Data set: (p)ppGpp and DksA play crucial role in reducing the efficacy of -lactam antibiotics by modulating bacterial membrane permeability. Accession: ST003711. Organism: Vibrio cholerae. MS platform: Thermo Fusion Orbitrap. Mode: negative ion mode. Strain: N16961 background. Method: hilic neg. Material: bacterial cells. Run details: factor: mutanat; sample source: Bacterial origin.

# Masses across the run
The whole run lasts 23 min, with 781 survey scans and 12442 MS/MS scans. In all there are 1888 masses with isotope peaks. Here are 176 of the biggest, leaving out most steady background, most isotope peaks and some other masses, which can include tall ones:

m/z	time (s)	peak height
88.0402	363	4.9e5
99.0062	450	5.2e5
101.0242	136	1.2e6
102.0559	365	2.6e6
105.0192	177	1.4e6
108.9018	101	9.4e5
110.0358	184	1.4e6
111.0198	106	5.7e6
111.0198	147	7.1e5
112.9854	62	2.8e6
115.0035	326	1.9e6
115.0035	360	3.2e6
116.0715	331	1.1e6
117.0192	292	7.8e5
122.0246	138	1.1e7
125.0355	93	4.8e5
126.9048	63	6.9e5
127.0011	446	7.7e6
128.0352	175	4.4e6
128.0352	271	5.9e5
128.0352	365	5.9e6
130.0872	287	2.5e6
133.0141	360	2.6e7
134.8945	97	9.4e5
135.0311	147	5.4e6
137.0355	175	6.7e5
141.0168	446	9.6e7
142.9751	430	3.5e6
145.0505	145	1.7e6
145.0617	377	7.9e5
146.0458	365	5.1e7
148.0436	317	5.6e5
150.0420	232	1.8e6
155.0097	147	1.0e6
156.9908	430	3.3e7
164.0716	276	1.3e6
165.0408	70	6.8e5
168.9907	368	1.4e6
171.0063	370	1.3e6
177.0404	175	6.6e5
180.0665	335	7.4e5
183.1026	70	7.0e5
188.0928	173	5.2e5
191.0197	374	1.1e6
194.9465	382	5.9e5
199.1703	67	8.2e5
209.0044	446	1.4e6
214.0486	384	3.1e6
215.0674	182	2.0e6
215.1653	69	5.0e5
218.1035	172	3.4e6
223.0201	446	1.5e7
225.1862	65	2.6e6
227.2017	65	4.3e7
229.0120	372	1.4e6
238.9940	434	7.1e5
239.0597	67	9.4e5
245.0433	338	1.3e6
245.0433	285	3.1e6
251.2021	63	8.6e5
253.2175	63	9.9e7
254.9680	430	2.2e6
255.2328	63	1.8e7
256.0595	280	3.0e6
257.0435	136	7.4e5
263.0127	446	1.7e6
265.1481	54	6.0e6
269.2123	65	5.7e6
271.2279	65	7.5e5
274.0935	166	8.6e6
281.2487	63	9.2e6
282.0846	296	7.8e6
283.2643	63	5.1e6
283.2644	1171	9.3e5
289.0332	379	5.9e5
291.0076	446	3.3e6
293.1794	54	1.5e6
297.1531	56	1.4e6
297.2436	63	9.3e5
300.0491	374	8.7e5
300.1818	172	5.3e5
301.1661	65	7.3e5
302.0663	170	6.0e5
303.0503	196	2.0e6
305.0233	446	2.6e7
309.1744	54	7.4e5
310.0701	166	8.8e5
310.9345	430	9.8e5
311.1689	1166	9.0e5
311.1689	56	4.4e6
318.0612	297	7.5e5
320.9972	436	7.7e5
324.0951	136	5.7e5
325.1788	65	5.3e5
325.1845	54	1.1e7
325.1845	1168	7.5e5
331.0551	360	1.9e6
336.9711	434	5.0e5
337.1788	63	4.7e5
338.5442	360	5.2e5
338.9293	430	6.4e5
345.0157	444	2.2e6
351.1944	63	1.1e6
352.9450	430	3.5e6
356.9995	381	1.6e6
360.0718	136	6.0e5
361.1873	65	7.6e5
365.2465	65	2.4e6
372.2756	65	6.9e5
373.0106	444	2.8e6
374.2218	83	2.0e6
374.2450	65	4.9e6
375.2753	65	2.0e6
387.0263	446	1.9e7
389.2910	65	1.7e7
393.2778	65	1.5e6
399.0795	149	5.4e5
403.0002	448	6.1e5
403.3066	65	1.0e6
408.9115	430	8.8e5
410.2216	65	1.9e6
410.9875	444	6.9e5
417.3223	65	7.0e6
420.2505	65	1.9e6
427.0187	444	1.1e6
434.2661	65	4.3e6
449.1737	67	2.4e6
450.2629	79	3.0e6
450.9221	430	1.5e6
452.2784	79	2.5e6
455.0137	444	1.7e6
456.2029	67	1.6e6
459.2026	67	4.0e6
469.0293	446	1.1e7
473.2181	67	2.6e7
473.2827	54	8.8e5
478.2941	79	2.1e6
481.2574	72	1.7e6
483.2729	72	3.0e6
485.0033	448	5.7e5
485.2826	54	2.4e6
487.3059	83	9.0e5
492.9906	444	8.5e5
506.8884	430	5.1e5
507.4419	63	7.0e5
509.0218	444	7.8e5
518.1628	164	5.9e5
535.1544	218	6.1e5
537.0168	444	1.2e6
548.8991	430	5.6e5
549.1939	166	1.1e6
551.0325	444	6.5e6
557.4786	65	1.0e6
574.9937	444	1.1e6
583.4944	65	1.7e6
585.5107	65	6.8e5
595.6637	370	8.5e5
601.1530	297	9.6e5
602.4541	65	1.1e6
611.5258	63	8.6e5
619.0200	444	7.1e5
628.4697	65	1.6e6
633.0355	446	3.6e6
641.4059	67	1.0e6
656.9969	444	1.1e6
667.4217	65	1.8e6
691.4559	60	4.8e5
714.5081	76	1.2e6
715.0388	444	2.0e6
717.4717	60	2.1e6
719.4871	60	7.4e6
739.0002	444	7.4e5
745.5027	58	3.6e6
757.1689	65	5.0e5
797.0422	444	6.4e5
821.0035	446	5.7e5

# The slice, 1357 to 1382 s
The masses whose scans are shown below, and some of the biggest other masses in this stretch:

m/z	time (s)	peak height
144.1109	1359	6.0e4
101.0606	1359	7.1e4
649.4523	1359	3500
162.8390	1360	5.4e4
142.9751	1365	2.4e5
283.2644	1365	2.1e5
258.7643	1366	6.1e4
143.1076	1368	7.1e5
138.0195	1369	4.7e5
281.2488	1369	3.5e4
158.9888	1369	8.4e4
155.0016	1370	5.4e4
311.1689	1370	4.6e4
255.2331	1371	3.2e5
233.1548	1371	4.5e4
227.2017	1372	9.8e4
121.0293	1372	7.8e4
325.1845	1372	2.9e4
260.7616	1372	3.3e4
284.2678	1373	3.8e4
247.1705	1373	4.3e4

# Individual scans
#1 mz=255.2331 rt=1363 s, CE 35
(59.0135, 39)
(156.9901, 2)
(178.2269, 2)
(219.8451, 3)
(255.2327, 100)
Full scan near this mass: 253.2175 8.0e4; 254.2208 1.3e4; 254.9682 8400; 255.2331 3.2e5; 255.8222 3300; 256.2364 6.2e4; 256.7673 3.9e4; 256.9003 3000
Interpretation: Tentatively Palmitic acid, CCCCCCCCCCCCCCCC(=O)O or a related isomer (C16H32O2, [M-H]-).
Fragment ions:
m/z 59.0135 C2H3O2-
m/z 255.2327 C16H31O2- precursor
Chance of each structure for C16H32O2 [M-H]-:
Palmitic acid, CCCCCCCCCCCCCCCC(=O)O: 27%
something else: 73%

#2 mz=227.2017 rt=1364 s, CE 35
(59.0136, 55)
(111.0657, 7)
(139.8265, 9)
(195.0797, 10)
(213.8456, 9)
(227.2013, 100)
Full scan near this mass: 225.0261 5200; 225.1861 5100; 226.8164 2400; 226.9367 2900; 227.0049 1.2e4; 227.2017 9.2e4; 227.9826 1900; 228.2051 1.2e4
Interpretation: Likely formula C14H28O2 ([M-H]-, ion C14H27O2-).
Fragment ions:
m/z 59.0136 C2H3O2-
m/z 227.2013 C14H27O2- precursor
Chance of each structure for C14H28O2 [M-H]-:
Dodecyl acetate, CCCCCCCCCCCCOC(C)=O: 22%
something else: 78%

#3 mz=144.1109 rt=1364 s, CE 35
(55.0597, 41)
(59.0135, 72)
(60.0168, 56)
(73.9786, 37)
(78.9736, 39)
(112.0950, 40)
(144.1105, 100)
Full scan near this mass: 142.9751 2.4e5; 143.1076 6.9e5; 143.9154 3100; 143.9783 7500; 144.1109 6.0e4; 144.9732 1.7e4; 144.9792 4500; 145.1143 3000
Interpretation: Ion formula probably C8H15O2-. The selected precursor is its M+1 isotope peak.

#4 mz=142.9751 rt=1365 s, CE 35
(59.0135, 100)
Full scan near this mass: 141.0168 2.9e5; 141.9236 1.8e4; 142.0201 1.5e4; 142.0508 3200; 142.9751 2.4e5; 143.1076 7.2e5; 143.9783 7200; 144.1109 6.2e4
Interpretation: Ion formula probably C2H4ClO5-. This ion alone may not settle the call. The spectrum may be mixed.

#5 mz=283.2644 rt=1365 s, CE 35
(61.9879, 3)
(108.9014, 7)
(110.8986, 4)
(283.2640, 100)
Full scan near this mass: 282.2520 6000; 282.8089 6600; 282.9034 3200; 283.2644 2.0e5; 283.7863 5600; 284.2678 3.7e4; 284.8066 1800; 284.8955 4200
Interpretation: Ion formula probably C18H35O2-.

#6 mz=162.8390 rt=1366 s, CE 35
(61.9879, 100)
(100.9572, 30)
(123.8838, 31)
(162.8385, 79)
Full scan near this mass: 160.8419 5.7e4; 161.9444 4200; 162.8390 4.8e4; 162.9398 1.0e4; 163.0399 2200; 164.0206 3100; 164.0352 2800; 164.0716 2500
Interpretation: Likely inorganic or metal-containing ion. This scan alone may not settle the call.

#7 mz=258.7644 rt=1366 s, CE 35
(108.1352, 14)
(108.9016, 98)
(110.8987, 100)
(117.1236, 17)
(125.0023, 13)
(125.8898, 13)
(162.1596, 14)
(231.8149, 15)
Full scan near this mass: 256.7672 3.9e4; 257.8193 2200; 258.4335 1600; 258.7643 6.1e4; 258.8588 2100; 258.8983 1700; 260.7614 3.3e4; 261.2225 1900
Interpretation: Likely inorganic or metal-containing ion.

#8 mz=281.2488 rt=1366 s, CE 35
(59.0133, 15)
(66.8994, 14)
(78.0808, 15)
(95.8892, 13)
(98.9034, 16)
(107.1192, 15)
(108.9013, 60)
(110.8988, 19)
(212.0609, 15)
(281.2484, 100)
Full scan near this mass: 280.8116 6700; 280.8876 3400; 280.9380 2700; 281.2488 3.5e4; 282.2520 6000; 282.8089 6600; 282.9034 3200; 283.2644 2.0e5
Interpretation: Ion formula probably C18H33O2-. This scan alone may not settle the call. Much of the strong signal is not assigned to this ion.

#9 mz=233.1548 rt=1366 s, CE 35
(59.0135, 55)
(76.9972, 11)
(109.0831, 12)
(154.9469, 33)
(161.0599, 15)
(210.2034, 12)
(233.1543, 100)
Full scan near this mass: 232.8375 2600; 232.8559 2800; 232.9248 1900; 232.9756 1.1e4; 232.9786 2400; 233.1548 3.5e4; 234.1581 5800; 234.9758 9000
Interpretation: Likely formula C15H22O2 ([M-H]-, ion C15H21O2-).
Fragment ions:
m/z 59.0135 C2H3O2-
m/z 161.0599 C10H9O2- (loss of C5H12)
m/z 233.1543 C15H21O2- precursor

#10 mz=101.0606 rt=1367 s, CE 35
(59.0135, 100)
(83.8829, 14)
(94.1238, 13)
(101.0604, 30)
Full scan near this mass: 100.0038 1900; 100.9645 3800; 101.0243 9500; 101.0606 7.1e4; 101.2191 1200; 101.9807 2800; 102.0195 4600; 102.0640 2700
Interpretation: Ion formula probably C5H9O2-.
Fragment ions:
m/z 59.0135 C2H3O2- (loss of C3H6)
m/z 101.0604 C5H9O2- precursor

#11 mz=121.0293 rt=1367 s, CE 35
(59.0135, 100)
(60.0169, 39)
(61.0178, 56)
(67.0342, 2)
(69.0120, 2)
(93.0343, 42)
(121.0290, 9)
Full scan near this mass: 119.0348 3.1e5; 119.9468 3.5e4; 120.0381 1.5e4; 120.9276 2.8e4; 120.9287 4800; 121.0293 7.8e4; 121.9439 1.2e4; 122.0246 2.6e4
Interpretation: Likely formula C7H6O2 ([M-H]-, ion C7H5O2-).

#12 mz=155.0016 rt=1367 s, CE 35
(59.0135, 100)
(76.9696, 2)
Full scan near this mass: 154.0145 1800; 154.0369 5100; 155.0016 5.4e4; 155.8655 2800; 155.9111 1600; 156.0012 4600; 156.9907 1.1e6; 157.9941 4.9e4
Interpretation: Ion formula probably C3H7O5S-. The call may need more than this one scan.
Fragment ions:
m/z 59.0135 C2H3O2- (loss of CH4O3S)
Chance of each structure for C3H8O5S [M-H]-:
LLQ, O=S(=O)(O)CC(O)CO: 39%
something else: 61%

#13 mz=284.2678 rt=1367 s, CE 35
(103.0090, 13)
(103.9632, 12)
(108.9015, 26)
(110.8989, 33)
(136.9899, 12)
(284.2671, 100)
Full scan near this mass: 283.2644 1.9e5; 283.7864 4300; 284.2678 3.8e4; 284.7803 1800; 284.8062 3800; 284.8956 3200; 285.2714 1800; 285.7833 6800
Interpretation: Ion formula probably C18H35O2-. The selected precursor is its M+1 isotope peak.

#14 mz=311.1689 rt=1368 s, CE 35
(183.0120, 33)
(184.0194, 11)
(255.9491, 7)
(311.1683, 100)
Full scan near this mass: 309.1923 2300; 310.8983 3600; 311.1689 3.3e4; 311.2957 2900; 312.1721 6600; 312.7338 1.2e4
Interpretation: Ion formula probably C17H27O3S-.
Fragment ions:
m/z 183.0120 C8H7O3S-
m/z 184.0194 C8H8O3S-•
m/z 311.1683 C17H27O3S- precursor
Chance of each structure for C17H28O3S [M-H]-:
4-undecylbenzenesulfonic acid, CCCCCCCCCCCc1ccc(S(=O)(=O)O)cc1: 26%
4-undecan-3-ylbenzenesulfonic acid, CCCCCCCCC(CC)c1ccc(S(=O)(=O)O)cc1: 7%
something else: 67%

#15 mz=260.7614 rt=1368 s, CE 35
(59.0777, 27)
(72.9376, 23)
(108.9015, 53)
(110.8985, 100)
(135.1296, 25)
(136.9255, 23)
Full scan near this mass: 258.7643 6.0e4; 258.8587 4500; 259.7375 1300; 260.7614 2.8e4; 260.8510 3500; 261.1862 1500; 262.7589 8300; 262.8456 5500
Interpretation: Likely inorganic or metal-containing ion.

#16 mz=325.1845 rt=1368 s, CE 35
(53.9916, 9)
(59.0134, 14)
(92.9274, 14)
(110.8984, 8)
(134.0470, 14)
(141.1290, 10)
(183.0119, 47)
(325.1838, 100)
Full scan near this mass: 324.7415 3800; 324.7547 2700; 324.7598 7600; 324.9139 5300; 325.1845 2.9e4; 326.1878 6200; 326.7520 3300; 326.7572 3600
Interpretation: Ion formula probably C18H29O3S-. Class: Benzene and substituted derivatives. This scan alone may not settle the call.
Fragment ions:
m/z 59.0134 C2H3O2-
m/z 141.1290 C9H17O-
m/z 183.0119 C8H7O3S-
m/z 325.1838 C18H29O3S- precursor
Chance of each structure for C18H30O3S [M-H]-:
2-dodecylbenzenesulfonic acid, CCCCCCCCCCCCc1ccccc1S(=O)(=O)O: 17%
4-dodecan-3-ylbenzenesulfonic acid, CCCCCCCCCC(CC)c1ccc(S(=O)(=O)O)cc1: 4%
Dodecylbenzenesulfonic acid, CCCCCCCCCCCCc1ccc(S(=O)(=O)O)cc1: 4%
something else: 75%

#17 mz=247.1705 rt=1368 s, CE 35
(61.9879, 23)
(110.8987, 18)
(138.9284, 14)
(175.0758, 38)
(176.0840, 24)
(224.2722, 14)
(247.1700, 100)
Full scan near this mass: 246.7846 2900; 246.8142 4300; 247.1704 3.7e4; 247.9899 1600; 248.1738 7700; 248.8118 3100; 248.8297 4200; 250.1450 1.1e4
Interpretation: Composition C16H23O2-; not identified further. This scan alone may not settle the call.

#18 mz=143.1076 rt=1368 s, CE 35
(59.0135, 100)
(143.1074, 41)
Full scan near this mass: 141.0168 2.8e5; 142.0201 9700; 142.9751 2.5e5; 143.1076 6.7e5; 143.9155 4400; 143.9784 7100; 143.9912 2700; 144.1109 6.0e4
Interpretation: Likely formula C8H16O2 ([M-H]-, ion C8H15O2-).
Fragment ions:
m/z 59.0135 C2H3O2- (loss of C6H12)
m/z 143.1074 C8H15O2- precursor
Chance of each structure for C8H16O2 [M-H]-:
Hexyl acetate, CCCCCCOC(C)=O: 25%
something else: 75%

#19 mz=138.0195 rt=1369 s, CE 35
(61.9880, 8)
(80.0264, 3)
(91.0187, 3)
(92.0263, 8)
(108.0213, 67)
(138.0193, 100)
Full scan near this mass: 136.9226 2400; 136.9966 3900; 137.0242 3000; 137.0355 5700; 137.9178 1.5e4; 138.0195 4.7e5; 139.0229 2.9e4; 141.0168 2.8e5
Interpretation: Composition C6H4NO3-; not identified further.

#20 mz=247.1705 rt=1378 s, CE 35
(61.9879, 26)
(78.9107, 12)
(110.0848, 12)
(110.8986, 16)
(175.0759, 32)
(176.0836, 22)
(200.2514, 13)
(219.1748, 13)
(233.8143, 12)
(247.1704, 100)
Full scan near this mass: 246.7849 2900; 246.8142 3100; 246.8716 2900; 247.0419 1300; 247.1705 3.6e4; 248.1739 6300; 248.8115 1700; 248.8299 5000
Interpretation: Ion formula probably C16H23O2-.

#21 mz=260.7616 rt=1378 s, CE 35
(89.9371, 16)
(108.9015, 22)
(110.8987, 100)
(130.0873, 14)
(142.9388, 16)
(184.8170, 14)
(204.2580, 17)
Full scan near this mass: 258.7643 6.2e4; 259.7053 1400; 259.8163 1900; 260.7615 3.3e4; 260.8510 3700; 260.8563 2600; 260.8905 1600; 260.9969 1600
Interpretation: Likely inorganic or metal-containing ion. This scan alone may not settle the call.

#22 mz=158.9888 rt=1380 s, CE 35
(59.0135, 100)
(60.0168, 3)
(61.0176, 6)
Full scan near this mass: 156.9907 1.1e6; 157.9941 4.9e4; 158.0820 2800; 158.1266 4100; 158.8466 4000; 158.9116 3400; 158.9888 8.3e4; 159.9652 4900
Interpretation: Candidate ion formulas, none certain: C3H8ClO3S-, score 0.10. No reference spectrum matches.

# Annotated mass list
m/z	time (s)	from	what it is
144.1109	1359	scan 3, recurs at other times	perhaps an isotope peak of C8H15O2- (perhaps background, or a peak's tail)
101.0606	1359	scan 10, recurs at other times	tentatively C5H9O2- (perhaps background, or a peak's tail)
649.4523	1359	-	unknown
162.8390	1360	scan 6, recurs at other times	probably an inorganic or metal-containing ion (perhaps background, or a peak's tail)
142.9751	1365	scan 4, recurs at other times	tentatively C2H4ClO5- (the spectrum may be mixed) (perhaps background, or a peak's tail)
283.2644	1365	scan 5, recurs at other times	tentatively C18H35O2- (perhaps background, or a peak's tail)
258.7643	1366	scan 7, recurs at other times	probably an inorganic or metal-containing ion (perhaps background, or a peak's tail)
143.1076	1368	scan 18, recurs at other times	probably C8H16O2 [M-H]- (perhaps background, or a peak's tail)
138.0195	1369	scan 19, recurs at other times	probably C6H4NO3- (perhaps background, or a peak's tail)
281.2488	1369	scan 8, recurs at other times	tentatively C18H33O2- (the spectrum may be mixed) (perhaps background, or a peak's tail)
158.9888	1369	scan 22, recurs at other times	unknown (perhaps background, or a peak's tail)
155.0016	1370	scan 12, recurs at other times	tentatively C3H7O5S- (perhaps background, or a peak's tail)
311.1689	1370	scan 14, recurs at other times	tentatively C17H27O3S- (perhaps background, or a peak's tail)
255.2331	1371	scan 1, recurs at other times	tentatively Palmitic acid or an isomer, C16H32O2 [M-H]- (perhaps background, or a peak's tail)
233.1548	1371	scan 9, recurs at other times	probably C15H22O2 [M-H]- (perhaps background, or a peak's tail)
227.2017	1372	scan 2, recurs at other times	probably C14H28O2 [M-H]- (perhaps background, or a peak's tail)
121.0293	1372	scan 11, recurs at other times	probably C7H6O2 [M-H]- (perhaps background, or a peak's tail)
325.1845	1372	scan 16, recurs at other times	tentatively C18H29O3S- (perhaps background, or a peak's tail)
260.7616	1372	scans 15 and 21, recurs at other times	probably an inorganic or metal-containing ion (perhaps background, or a peak's tail)
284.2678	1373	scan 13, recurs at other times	perhaps an isotope peak of C18H35O2- (perhaps background, or a peak's tail)
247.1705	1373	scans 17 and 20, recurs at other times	probably C16H23O2- (perhaps background, or a peak's tail)